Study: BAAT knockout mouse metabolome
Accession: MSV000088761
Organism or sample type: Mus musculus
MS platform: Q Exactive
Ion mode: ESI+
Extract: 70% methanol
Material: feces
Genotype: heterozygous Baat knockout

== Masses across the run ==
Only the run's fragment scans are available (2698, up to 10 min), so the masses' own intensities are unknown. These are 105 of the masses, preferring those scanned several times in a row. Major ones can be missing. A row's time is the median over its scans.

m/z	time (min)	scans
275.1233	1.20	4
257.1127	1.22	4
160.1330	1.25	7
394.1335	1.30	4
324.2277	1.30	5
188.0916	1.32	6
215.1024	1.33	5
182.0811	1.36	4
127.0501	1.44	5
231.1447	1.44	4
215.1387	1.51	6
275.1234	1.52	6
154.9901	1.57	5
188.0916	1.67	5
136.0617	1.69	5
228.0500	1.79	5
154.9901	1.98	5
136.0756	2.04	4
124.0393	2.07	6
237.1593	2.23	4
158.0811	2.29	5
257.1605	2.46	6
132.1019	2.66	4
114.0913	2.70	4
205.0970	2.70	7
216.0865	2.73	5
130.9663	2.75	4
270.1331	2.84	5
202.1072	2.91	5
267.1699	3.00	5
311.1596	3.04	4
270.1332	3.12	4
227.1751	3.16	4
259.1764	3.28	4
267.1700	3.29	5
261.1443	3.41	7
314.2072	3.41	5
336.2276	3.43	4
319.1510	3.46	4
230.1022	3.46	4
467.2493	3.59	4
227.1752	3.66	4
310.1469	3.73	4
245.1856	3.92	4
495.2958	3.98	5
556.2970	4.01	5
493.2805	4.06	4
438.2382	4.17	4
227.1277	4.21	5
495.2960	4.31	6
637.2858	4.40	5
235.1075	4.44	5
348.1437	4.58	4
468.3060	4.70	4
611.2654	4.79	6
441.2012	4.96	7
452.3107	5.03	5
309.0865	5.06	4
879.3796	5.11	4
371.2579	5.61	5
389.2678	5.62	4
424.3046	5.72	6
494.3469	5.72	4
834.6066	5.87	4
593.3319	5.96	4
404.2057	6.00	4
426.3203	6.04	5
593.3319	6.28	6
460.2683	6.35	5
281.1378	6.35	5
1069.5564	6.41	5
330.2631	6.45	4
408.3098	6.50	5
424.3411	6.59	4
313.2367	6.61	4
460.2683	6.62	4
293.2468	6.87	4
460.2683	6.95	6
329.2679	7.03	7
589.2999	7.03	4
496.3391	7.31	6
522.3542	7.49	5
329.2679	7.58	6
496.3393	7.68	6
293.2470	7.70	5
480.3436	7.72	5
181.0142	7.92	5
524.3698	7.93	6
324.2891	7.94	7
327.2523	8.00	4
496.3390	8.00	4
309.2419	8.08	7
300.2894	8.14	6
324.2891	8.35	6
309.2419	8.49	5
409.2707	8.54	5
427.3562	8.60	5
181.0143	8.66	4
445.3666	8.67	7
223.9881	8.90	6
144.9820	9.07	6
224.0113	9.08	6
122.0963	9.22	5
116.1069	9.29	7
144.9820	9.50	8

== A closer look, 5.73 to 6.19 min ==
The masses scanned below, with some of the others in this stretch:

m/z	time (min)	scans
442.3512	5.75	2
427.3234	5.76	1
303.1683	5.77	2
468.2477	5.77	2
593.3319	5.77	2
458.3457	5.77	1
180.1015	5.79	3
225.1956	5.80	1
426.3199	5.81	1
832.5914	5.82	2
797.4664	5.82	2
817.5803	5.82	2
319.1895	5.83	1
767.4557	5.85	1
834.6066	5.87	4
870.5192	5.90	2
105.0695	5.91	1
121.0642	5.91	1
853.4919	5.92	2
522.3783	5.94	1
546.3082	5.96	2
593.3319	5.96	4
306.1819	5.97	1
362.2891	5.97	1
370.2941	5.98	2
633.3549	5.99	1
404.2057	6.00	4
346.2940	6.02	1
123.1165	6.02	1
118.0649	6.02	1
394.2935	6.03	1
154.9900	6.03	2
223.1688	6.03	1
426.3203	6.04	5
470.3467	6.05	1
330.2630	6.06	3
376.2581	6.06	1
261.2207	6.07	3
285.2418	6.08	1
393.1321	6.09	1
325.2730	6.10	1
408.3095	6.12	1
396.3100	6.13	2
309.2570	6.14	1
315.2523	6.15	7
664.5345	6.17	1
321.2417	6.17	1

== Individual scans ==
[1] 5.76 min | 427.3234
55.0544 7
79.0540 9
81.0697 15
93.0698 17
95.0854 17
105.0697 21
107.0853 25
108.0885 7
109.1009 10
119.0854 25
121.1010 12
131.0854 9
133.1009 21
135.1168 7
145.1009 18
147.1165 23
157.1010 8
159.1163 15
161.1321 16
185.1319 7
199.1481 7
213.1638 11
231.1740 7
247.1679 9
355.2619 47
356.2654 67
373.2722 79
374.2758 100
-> The ion is C24H44NO5+. The selected precursor is its M+1 isotope peak.

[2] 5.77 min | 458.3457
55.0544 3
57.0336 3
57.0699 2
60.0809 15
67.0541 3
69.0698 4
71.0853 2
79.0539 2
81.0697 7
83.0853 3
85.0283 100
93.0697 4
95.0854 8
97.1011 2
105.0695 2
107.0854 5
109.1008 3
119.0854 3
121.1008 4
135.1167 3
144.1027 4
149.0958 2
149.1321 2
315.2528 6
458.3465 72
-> [M+H]+ of CAR 18:1;O2, C25H47NO6 (rule-based lipid annotation). The places of the oxygens and of any double bond are not determined.
Fragment ions:
458.3465 precursor
315.2528 C18H35O4+ (loss of C7H13NO2)
144.1027 C7H14NO2+
107.0854 C8H11+
95.0854 C7H11+
85.0283 C4H5O2+
81.0697 C6H9+
69.0698 C5H9+
60.0809 C3H10N+

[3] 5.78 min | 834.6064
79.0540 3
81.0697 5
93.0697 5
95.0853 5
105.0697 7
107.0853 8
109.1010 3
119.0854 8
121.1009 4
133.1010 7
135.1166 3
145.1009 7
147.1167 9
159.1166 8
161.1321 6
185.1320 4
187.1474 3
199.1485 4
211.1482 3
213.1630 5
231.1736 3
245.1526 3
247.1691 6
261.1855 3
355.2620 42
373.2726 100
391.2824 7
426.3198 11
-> Best ion formula, uncertain: C48H84NO10+. This ion alone may not settle the call.
Fragment ions:
426.3198 C24H44NO5+
391.2824 C24H39O4+
373.2726 C24H37O3+
355.2620 C24H35O2+
247.1691 C16H23O2+
213.1630 C16H21+
161.1321 C12H17+
159.1166 C12H15+
147.1167 C11H15+
145.1009 C11H13+
133.1010 C10H13+
121.1009 C9H13+
119.0854 C9H11+
107.0853 C8H11+
105.0697 C8H9+
95.0853 C7H11+
93.0697 C7H9+
81.0697 C6H9+

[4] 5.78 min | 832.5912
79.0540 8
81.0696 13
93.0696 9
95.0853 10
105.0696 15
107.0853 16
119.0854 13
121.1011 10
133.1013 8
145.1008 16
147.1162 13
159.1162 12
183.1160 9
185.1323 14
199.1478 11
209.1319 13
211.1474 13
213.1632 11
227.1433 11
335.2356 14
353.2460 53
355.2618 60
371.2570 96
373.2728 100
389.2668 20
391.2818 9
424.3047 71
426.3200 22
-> Best ion formula, uncertain: C48H82NO10+.
Fragment ions:
426.3200 C24H44NO5+
424.3047 C24H42NO5+
389.2668 C24H37O4+
373.2728 C24H37O3+
371.2570 C24H35O3+
355.2618 C24H35O2+
353.2460 C24H33O2+
335.2356 C24H31O+
227.1433 C16H19O+
213.1632 C16H21+
211.1474 C16H19+
209.1319 C16H17+
199.1478 C15H19+
185.1323 C14H17+
183.1160 C14H15+
159.1162 C12H15+
147.1162 C11H15+
145.1008 C11H13+
133.1013 C10H13+
121.1011 C9H13+
119.0854 C9H11+
107.0853 C8H11+
105.0696 C8H9+
95.0853 C7H11+
93.0696 C7H9+
81.0696 C6H9+
79.0540 C6H7+

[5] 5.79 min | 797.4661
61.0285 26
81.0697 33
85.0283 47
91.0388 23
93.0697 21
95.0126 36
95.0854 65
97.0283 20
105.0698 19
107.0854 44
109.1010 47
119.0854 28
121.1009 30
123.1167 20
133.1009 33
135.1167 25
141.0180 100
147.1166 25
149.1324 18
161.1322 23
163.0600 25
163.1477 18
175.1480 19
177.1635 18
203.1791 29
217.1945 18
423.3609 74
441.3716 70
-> Tentatively Soyasaponin III, CC1(C)CC(O)C2(C)CCC3(C)C(=CCC4C5(C)CCC(OC6OC(C(=O)O)C(O)C(O)C6OC6OC(CO)C(O)C(O)C6O)C(C)(CO)C5CCC43C)C2C1 or a related isomer (C42H68O14, [M+H]+).
Chance of each structure for C42H68O14 [M+H]+:
Soyasaponin III, CC1(C)CC(O)C2(C)CCC3(C)C(=CCC4C5(C)CCC(OC6OC(C(=O)O)C(O)C(O)C6OC6OC(CO)C(O)C(O)C6O)C(C)(CO)C5CCC43C)C2C1 29%
something else 71%
Fragment ions:
441.3716 C30H49O2+
423.3609 C30H47O+
217.1945 C16H25+
203.1791 C15H23+
177.1635 C13H21+
175.1480 C13H19+
163.1477 C12H19+
163.0600 C6H11O5+
161.1322 C12H17+
149.1324 C11H17+
147.1166 C11H15+
141.0180 C6H5O4+
135.1167 C10H15+
133.1009 C10H13+
123.1167 C9H15+
121.1009 C9H13+
119.0854 C9H11+
109.1010 C8H13+
107.0854 C8H11+
105.0698 C8H9+
97.0283 C5H5O2+
95.0854 C7H11+
95.0126 C5H3O2+
93.0697 C7H9+
91.0388 C3H7O3+
85.0283 C4H5O2+
81.0697 C6H9+
61.0285 C2H5O2+

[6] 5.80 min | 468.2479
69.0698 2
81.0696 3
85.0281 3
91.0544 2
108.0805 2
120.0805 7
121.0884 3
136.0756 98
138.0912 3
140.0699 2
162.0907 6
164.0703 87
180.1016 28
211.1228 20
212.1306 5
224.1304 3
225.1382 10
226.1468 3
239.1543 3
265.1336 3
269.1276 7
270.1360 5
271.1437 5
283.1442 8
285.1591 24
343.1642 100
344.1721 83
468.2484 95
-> Ranked ion formulas (unconfirmed): C26H34N3O5+, score 0.59. If right, neutral C26H33N3O5, [M+H]+. Under C26H34N3O5+: fragments: 343.1642 C19H23N2O4+, 285.1591 C17H21N2O2+, 283.1442 C17H19N2O2+, 271.1437 C16H19N2O2+, 269.1276 C16H17N2O2+, 225.1382 C15H17N2+, 211.1228 C14H15N2+, 180.1016 C10H14NO2+, 164.0703 C9H10NO2+, 162.0907 C10H12NO+, 136.0756 C8H10NO+, 120.0805 C8H10N+.

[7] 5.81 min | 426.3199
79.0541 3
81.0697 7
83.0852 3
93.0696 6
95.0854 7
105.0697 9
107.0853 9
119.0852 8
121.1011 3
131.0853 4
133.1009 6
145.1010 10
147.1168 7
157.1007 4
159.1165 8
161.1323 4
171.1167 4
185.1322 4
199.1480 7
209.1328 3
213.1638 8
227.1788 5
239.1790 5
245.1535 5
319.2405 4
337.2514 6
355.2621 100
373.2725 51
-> C24H40O5, seen as [M+NH4]+. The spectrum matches cholic acid, CC(CCC(=O)O)C1CCC2C3C(O)CC4CC(O)CCC4(C)C3CC(O)C12C (MSI level 2). Regioisomers cannot be ruled out by MS2.
Fragment ions:
373.2725 C24H37O3+ (loss of 2 H2O + NH3)
355.2621 C24H35O2+
337.2514 C24H33O+
227.1788 C17H23+
213.1638 C16H21+
209.1328 C16H17+
199.1480 C15H19+
185.1322 C14H17+
171.1167 C13H15+
161.1323 C12H17+
159.1165 C12H15+
157.1007 C12H13+
147.1168 C11H15+
145.1010 C11H13+
133.1009 C10H13+
131.0853 C10H11+
121.1011 C9H13+
119.0852 C9H11+
107.0853 C8H11+
105.0697 C8H9+
95.0854 C7H11+
93.0696 C7H9+
83.0852 C6H11+
81.0697 C6H9+
79.0541 C6H7+

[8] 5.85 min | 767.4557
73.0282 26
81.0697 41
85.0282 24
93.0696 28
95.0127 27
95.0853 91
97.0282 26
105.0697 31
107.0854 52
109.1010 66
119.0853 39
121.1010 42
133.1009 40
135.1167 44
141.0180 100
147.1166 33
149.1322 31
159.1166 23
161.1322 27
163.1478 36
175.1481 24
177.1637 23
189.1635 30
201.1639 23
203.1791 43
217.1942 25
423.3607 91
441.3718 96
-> Likely Soyasaponin IV, CC1(C)CC(O)C2(C)CCC3(C)C(=CCC4C5(C)CCC(OC6OC(C(=O)O)C(O)C(O)C6OC6OCC(O)C(O)C6O)C(C)(CO)C5CCC43C)C2C1 or a close isomer (C41H66O13, [M+H]+).
Chance of each structure for C41H66O13 [M+H]+:
Soyasaponin IV, CC1(C)CC(O)C2(C)CCC3(C)C(=CCC4C5(C)CCC(OC6OC(C(=O)O)C(O)C(O)C6OC6OCC(O)C(O)C6O)C(C)(CO)C5CCC43C)C2C1 18%
something else 82%
Fragment ions:
441.3718 C30H49O2+
423.3607 C30H47O+
217.1942 C16H25+
203.1791 C15H23+
201.1639 C15H21+
189.1635 C14H21+
177.1637 C13H21+
175.1481 C13H19+
163.1478 C12H19+
161.1322 C12H17+
159.1166 C12H15+
149.1322 C11H17+
147.1166 C11H15+
141.0180 C6H5O4+
135.1167 C10H15+
133.1009 C10H13+
121.1010 C9H13+
119.0853 C9H11+
109.1010 C8H13+
107.0854 C8H11+
105.0697 C8H9+
97.0282 C5H5O2+
95.0853 C7H11+
95.0127 C5H3O2+
93.0696 C7H9+
85.0282 C4H5O2+
81.0697 C6H9+
73.0282 C3H5O2+

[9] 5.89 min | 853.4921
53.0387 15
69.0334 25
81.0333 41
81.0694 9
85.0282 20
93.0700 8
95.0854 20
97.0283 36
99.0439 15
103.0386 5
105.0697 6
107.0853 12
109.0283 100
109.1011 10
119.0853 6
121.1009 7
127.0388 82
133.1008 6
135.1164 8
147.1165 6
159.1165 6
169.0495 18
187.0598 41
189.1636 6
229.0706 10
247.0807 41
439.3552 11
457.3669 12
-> Likely formula C45H72O15 ([M+H]+, ion C45H73O15+).
Fragment ions:
457.3669 C30H49O3+
439.3552 C30H47O2+
247.0807 C10H15O7+
229.0706 C10H13O6+
189.1636 C14H21+
187.0598 C8H11O5+
169.0495 C8H9O4+
159.1165 C12H15+
147.1165 C11H15+
135.1164 C10H15+
133.1008 C10H13+
127.0388 C6H7O3+
121.1009 C9H13+
119.0853 C9H11+
109.1011 C8H13+
109.0283 C6H5O2+
107.0853 C8H11+
105.0697 C8H9+
103.0386 C4H7O3+
99.0439 C5H7O2+
97.0283 C5H5O2+
95.0854 C7H11+
93.0700 C7H9+
85.0282 C4H5O2+
81.0694 C6H9+
81.0333 C5H5O+
69.0334 C4H5O+
53.0387 C4H5+

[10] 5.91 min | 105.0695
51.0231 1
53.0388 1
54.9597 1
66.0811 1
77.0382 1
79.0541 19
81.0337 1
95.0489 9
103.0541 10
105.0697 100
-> The ion is C8H9+.
Fragment ions:
105.0697 precursor
79.0541 C6H7+ (loss of C2H2)
77.0382 C6H5+ (loss of C2H4)
53.0388 C4H5+ (loss of C4H4)

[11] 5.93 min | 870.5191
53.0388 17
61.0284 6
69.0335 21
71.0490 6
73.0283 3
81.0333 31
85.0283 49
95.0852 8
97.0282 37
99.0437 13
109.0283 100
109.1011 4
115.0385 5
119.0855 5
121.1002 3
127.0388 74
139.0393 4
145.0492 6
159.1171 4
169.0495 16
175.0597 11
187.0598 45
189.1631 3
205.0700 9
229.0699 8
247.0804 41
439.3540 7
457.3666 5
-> Appears at about the same time as scan 9, and together they fit one molecule, C45H72O15, as [M+H]+ there and [M+NH4]+ here. So this ion is probably C45H76NO15+.
Fragment ions:
457.3666 C30H49O3+
247.0804 C10H15O7+
229.0699 C10H13O6+
205.0700 C8H13O6+
187.0598 C8H11O5+
175.0597 C7H11O5+
169.0495 C8H9O4+
145.0492 C6H9O4+
127.0388 C6H7O3+
119.0855 C9H11+
115.0385 C5H7O3+
109.0283 C6H5O2+
99.0437 C5H7O2+
97.0282 C5H5O2+
95.0852 C7H11+
85.0283 C4H5O2+
81.0333 C5H5O+
71.0490 C4H7O+
69.0335 C4H5O+
61.0284 C2H5O2+
53.0388 C4H5+

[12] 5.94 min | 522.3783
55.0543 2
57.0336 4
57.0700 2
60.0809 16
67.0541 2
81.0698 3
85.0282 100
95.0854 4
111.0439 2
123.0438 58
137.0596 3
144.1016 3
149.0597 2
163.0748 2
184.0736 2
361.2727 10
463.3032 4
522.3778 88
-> Likely formula C30H51NO6 ([M+H]+, ion C30H52NO6+).
Chance of each structure for C30H51NO6 [M+H]+:
C[N+](C)(C)CC(CC(=O)[O-])OC(=O)CCCCCCCCCCCCCCCCc1cc(O)cc(O)c1 (in silico) 18%
CC(CCCCCCCCCCCCCCc1cc(O)cc(O)c1)C(=O)OC(CC(=O)[O-])C[N+](C)(C)C (in silico) 3%
something else 79%
Fragment ions:
522.3778 precursor
463.3032 C27H43O6+ (loss of C3H9N)
361.2727 C23H37O3+ (loss of C7H15NO3)
123.0438 C7H7O2+
95.0854 C7H11+
85.0282 C4H5O2+
60.0809 C3H10N+
57.0336 C3H5O+

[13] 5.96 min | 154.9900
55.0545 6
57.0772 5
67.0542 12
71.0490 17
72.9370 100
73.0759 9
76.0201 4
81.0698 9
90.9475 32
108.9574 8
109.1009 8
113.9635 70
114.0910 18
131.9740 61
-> Reads as iron adduct ion (FeC4H7N2O+).

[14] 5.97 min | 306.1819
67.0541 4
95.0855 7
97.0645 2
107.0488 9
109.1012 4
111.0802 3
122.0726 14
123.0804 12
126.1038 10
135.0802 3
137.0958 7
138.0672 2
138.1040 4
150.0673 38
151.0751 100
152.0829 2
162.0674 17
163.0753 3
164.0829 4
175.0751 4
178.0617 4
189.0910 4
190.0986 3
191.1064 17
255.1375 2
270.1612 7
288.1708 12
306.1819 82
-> Mass differences fit H2O to 288.1708. Fragments with one fitting formula: 137.0958 C9H13O+, 123.0804 C8H11O+, 107.0488 C7H7O+, 95.0855 C7H11+. Ranked ion formulas (unconfirmed): C14H29NO4P+, score 0.11.

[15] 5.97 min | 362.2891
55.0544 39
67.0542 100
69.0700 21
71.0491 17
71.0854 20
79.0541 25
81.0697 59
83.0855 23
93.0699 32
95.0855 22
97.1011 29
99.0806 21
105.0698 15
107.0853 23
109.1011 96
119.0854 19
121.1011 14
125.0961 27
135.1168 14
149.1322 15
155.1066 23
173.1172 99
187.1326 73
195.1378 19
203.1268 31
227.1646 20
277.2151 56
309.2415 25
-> Likely formula C19H36O5 ([M+NH4]+, ion C19H40NO5+).
Fragment ions:
309.2415 C19H33O3+ (loss of 2 H2O + NH3)
277.2151 C18H29O2+
203.1268 C10H19O4+ (loss of C9H21NO)
195.1378 C12H19O2+
187.1326 C10H19O3+ (loss of C9H21NO2)
173.1172 C9H17O3+ (loss of C10H23NO2)
155.1066 C9H15O2+
149.1322 C11H17+
135.1168 C10H15+
125.0961 C8H13O+
121.1011 C9H13+
119.0854 C9H11+
109.1011 C8H13+
107.0853 C8H11+
105.0698 C8H9+
99.0806 C6H11O+
97.1011 C7H13+
95.0855 C7H11+
93.0699 C7H9+
83.0855 C6H11+
81.0697 C6H9+
79.0541 C6H7+
71.0854 C5H11+
71.0491 C4H7O+
69.0700 C5H9+
67.0542 C5H7+
55.0544 C4H7+

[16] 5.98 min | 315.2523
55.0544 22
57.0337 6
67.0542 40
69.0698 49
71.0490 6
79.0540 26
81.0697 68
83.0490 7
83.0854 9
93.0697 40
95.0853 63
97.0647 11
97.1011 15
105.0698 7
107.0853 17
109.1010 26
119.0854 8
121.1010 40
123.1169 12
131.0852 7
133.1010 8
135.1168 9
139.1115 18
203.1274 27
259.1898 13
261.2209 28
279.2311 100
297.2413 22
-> Tentatively the lipid FA 18:1;O2 (C18H34O4, [M+H]+).
Fragment ions:
297.2413 C18H33O3+ (loss of H2O)
279.2311 C18H31O2+ (loss of 2 H2O)
261.2209 C18H29O+ (loss of 3 H2O)
259.1898 C14H27O4+ (loss of C4H8)
203.1274 C10H19O4+ (loss of C8H16)
139.1115 C9H15O+ (loss of C9H20O3)
135.1168 C10H15+
133.1010 C10H13+
131.0852 C10H11+
123.1169 C9H15+ (loss of C9H20O4)
121.1010 C9H13+
119.0854 C9H11+
109.1010 C8H13+
107.0853 C8H11+
105.0698 C8H9+
97.1011 C7H13+
97.0647 C6H9O+
95.0853 C7H11+
93.0697 C7H9+
83.0854 C6H11+
83.0490 C5H7O+
81.0697 C6H9+
79.0540 C6H7+
71.0490 C4H7O+
69.0698 C5H9+
67.0542 C5H7+
57.0337 C3H5O+
55.0544 C4H7+

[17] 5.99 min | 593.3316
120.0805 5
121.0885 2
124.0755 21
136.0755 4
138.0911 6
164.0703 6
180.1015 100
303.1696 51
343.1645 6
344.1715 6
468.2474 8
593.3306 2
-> Likely Urobilinogen, CCC1=C(C)C(Cc2[nH]c(Cc3[nH]c(CC4NC(=O)C(C)=C4CC)c(C)c3CCC(=O)O)c(CCC(=O)O)c2C)NC1=O (C33H44N4O6, [M+H]+).
Chance of each structure for C33H44N4O6 [M+H]+:
Urobilinogen, CCC1=C(C)C(Cc2[nH]c(Cc3[nH]c(CC4NC(=O)C(C)=C4CC)c(C)c3CCC(=O)O)c(CCC(=O)O)c2C)NC1=O 71%
CCC1=C(C)C(Cc2[nH]c(Cc3[nH]c(CC4NC(=O)C(CC)=C4C)c(C)c3CCC(=O)O)c(CCC(=O)O)c2C)NC1=O 6%
something else 23%
Fragment ions:
593.3306 precursor
468.2474 C26H34N3O5+ (loss of C7H11NO)
343.1645 C19H23N2O4+
303.1696 C17H23N2O3+
180.1015 C10H14NO2+
164.0703 C9H10NO2+
138.0911 C8H12NO+
136.0755 C8H10NO+
124.0755 C7H10NO+
120.0805 C8H10N+

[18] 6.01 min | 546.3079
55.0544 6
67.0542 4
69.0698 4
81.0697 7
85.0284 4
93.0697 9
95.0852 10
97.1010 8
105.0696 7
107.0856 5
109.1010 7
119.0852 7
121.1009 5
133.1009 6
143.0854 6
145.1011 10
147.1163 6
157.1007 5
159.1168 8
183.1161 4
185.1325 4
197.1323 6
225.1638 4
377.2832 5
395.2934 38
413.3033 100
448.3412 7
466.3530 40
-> The ion is C27H48NO8S+. Some main peaks are unassigned, so the spectrum may be mixed.

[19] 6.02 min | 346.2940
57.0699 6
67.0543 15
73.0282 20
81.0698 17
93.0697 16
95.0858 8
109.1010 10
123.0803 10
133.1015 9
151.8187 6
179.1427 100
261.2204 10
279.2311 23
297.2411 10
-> Best ion formula, uncertain: C19H40NO4+. This scan alone may not settle the call.
Fragment ions:
297.2411 C18H33O3+
279.2311 C18H31O2+
261.2204 C18H29O+
179.1427 C12H19O+
133.1015 C10H13+
123.0803 C8H11O+
109.1010 C8H13+
95.0858 C7H11+
93.0697 C7H9+
81.0698 C6H9+
73.0282 C3H5O2+
67.0543 C5H7+
57.0699 C4H9+

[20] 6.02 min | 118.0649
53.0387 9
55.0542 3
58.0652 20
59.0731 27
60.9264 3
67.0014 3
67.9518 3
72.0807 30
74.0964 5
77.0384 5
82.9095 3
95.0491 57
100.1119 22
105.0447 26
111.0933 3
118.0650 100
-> The ion is C8H8N+.

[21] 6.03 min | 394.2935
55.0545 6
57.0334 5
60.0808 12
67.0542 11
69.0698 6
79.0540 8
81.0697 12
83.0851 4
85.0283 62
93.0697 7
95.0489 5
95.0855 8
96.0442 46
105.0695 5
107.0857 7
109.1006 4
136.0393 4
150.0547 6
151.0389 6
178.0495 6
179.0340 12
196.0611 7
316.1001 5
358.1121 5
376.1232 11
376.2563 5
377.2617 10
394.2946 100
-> The ion is C23H40NO4+. This scan alone may not settle the call.
Fragment ions:
394.2946 precursor
179.0340 C9H7O4+
178.0495 C9H8NO3+
151.0389 C8H7O3+
150.0547 C8H8NO2+
136.0393 C7H6NO2+
109.1006 C8H13+
107.0857 C8H11+
105.0695 C8H9+
96.0442 C5H6NO+
95.0855 C7H11+
95.0489 C6H7O+
93.0697 C7H9+
85.0283 C4H5O2+
83.0851 C6H11+
81.0697 C6H9+
79.0540 C6H7+
69.0698 C5H9+
67.0542 C5H7+
60.0808 C3H10N+
57.0334 C3H5O+
55.0545 C4H7+

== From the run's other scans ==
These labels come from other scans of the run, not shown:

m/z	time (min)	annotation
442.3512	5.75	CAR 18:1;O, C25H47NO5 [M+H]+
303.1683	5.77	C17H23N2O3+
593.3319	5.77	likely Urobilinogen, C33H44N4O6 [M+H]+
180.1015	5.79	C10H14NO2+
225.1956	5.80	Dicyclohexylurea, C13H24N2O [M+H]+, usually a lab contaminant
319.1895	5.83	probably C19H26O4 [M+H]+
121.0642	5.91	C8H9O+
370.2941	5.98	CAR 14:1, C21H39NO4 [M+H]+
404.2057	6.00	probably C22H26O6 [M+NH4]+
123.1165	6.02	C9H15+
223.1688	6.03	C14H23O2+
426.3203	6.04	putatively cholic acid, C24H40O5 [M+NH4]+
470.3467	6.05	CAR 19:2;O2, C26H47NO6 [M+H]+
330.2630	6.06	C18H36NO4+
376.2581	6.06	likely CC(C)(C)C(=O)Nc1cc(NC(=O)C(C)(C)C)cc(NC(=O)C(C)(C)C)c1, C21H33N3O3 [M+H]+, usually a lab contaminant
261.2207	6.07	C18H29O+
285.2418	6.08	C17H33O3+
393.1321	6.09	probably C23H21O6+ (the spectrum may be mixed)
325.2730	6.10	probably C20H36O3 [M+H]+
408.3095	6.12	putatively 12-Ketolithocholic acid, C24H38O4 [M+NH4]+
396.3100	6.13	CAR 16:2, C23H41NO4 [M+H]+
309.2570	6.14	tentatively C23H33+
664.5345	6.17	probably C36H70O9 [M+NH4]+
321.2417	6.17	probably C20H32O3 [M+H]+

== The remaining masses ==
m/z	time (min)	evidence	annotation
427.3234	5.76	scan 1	perhaps an isotope peak of C24H44NO5+
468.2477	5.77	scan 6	not assigned
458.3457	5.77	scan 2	CAR 18:1;O2, C25H47NO6 [M+H]+
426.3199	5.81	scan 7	putatively cholic acid, C24H40O5 [M+NH4]+
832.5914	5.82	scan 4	tentatively C48H82NO10+
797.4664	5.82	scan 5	tentatively Soyasaponin III or an isomer, C42H68O14 [M+H]+
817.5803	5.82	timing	probably [2M+H]+ of the molecule that gives 426.3199 (putatively cholic acid)
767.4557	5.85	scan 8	likely Soyasaponin IV or an isomer, C41H66O13 [M+H]+
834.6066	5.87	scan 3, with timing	probably [2M+NH4]+ of the molecule that gives 426.3199 (putatively cholic acid)
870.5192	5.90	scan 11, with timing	probably [M+NH4]+ of the molecule that gives 853.4919 (C45H72O15)
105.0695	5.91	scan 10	C8H9+
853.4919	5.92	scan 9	probably C45H72O15 [M+H]+
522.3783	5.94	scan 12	probably C30H51NO6 [M+H]+
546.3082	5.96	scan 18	probably C27H48NO8S+ (the spectrum may be mixed)
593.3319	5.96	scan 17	likely Urobilinogen, C33H44N4O6 [M+H]+
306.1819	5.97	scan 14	not assigned
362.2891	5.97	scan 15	probably C19H36O5 [M+NH4]+
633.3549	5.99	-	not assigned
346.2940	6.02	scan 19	tentatively C19H40NO4+
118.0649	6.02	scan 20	probably C8H8N+
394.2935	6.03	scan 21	probably C23H40NO4+
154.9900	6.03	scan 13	probably an iron adduct ion
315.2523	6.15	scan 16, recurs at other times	tentatively FA 18:1;O2, C18H34O4 [M+H]+ (perhaps background, or a peak's tail)

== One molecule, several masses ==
- At 5.81 min, 3 masses probably come from one molecule, putatively cholic acid (C24H40O5): 426.3199 [M+NH4]+, 817.5803 [2M+H]+ and 834.6066 [2M+NH4]+.
- At 5.92 min, 2 masses probably come from one molecule, C45H72O15: 853.4919 [M+H]+ and 870.5192 [M+NH4]+.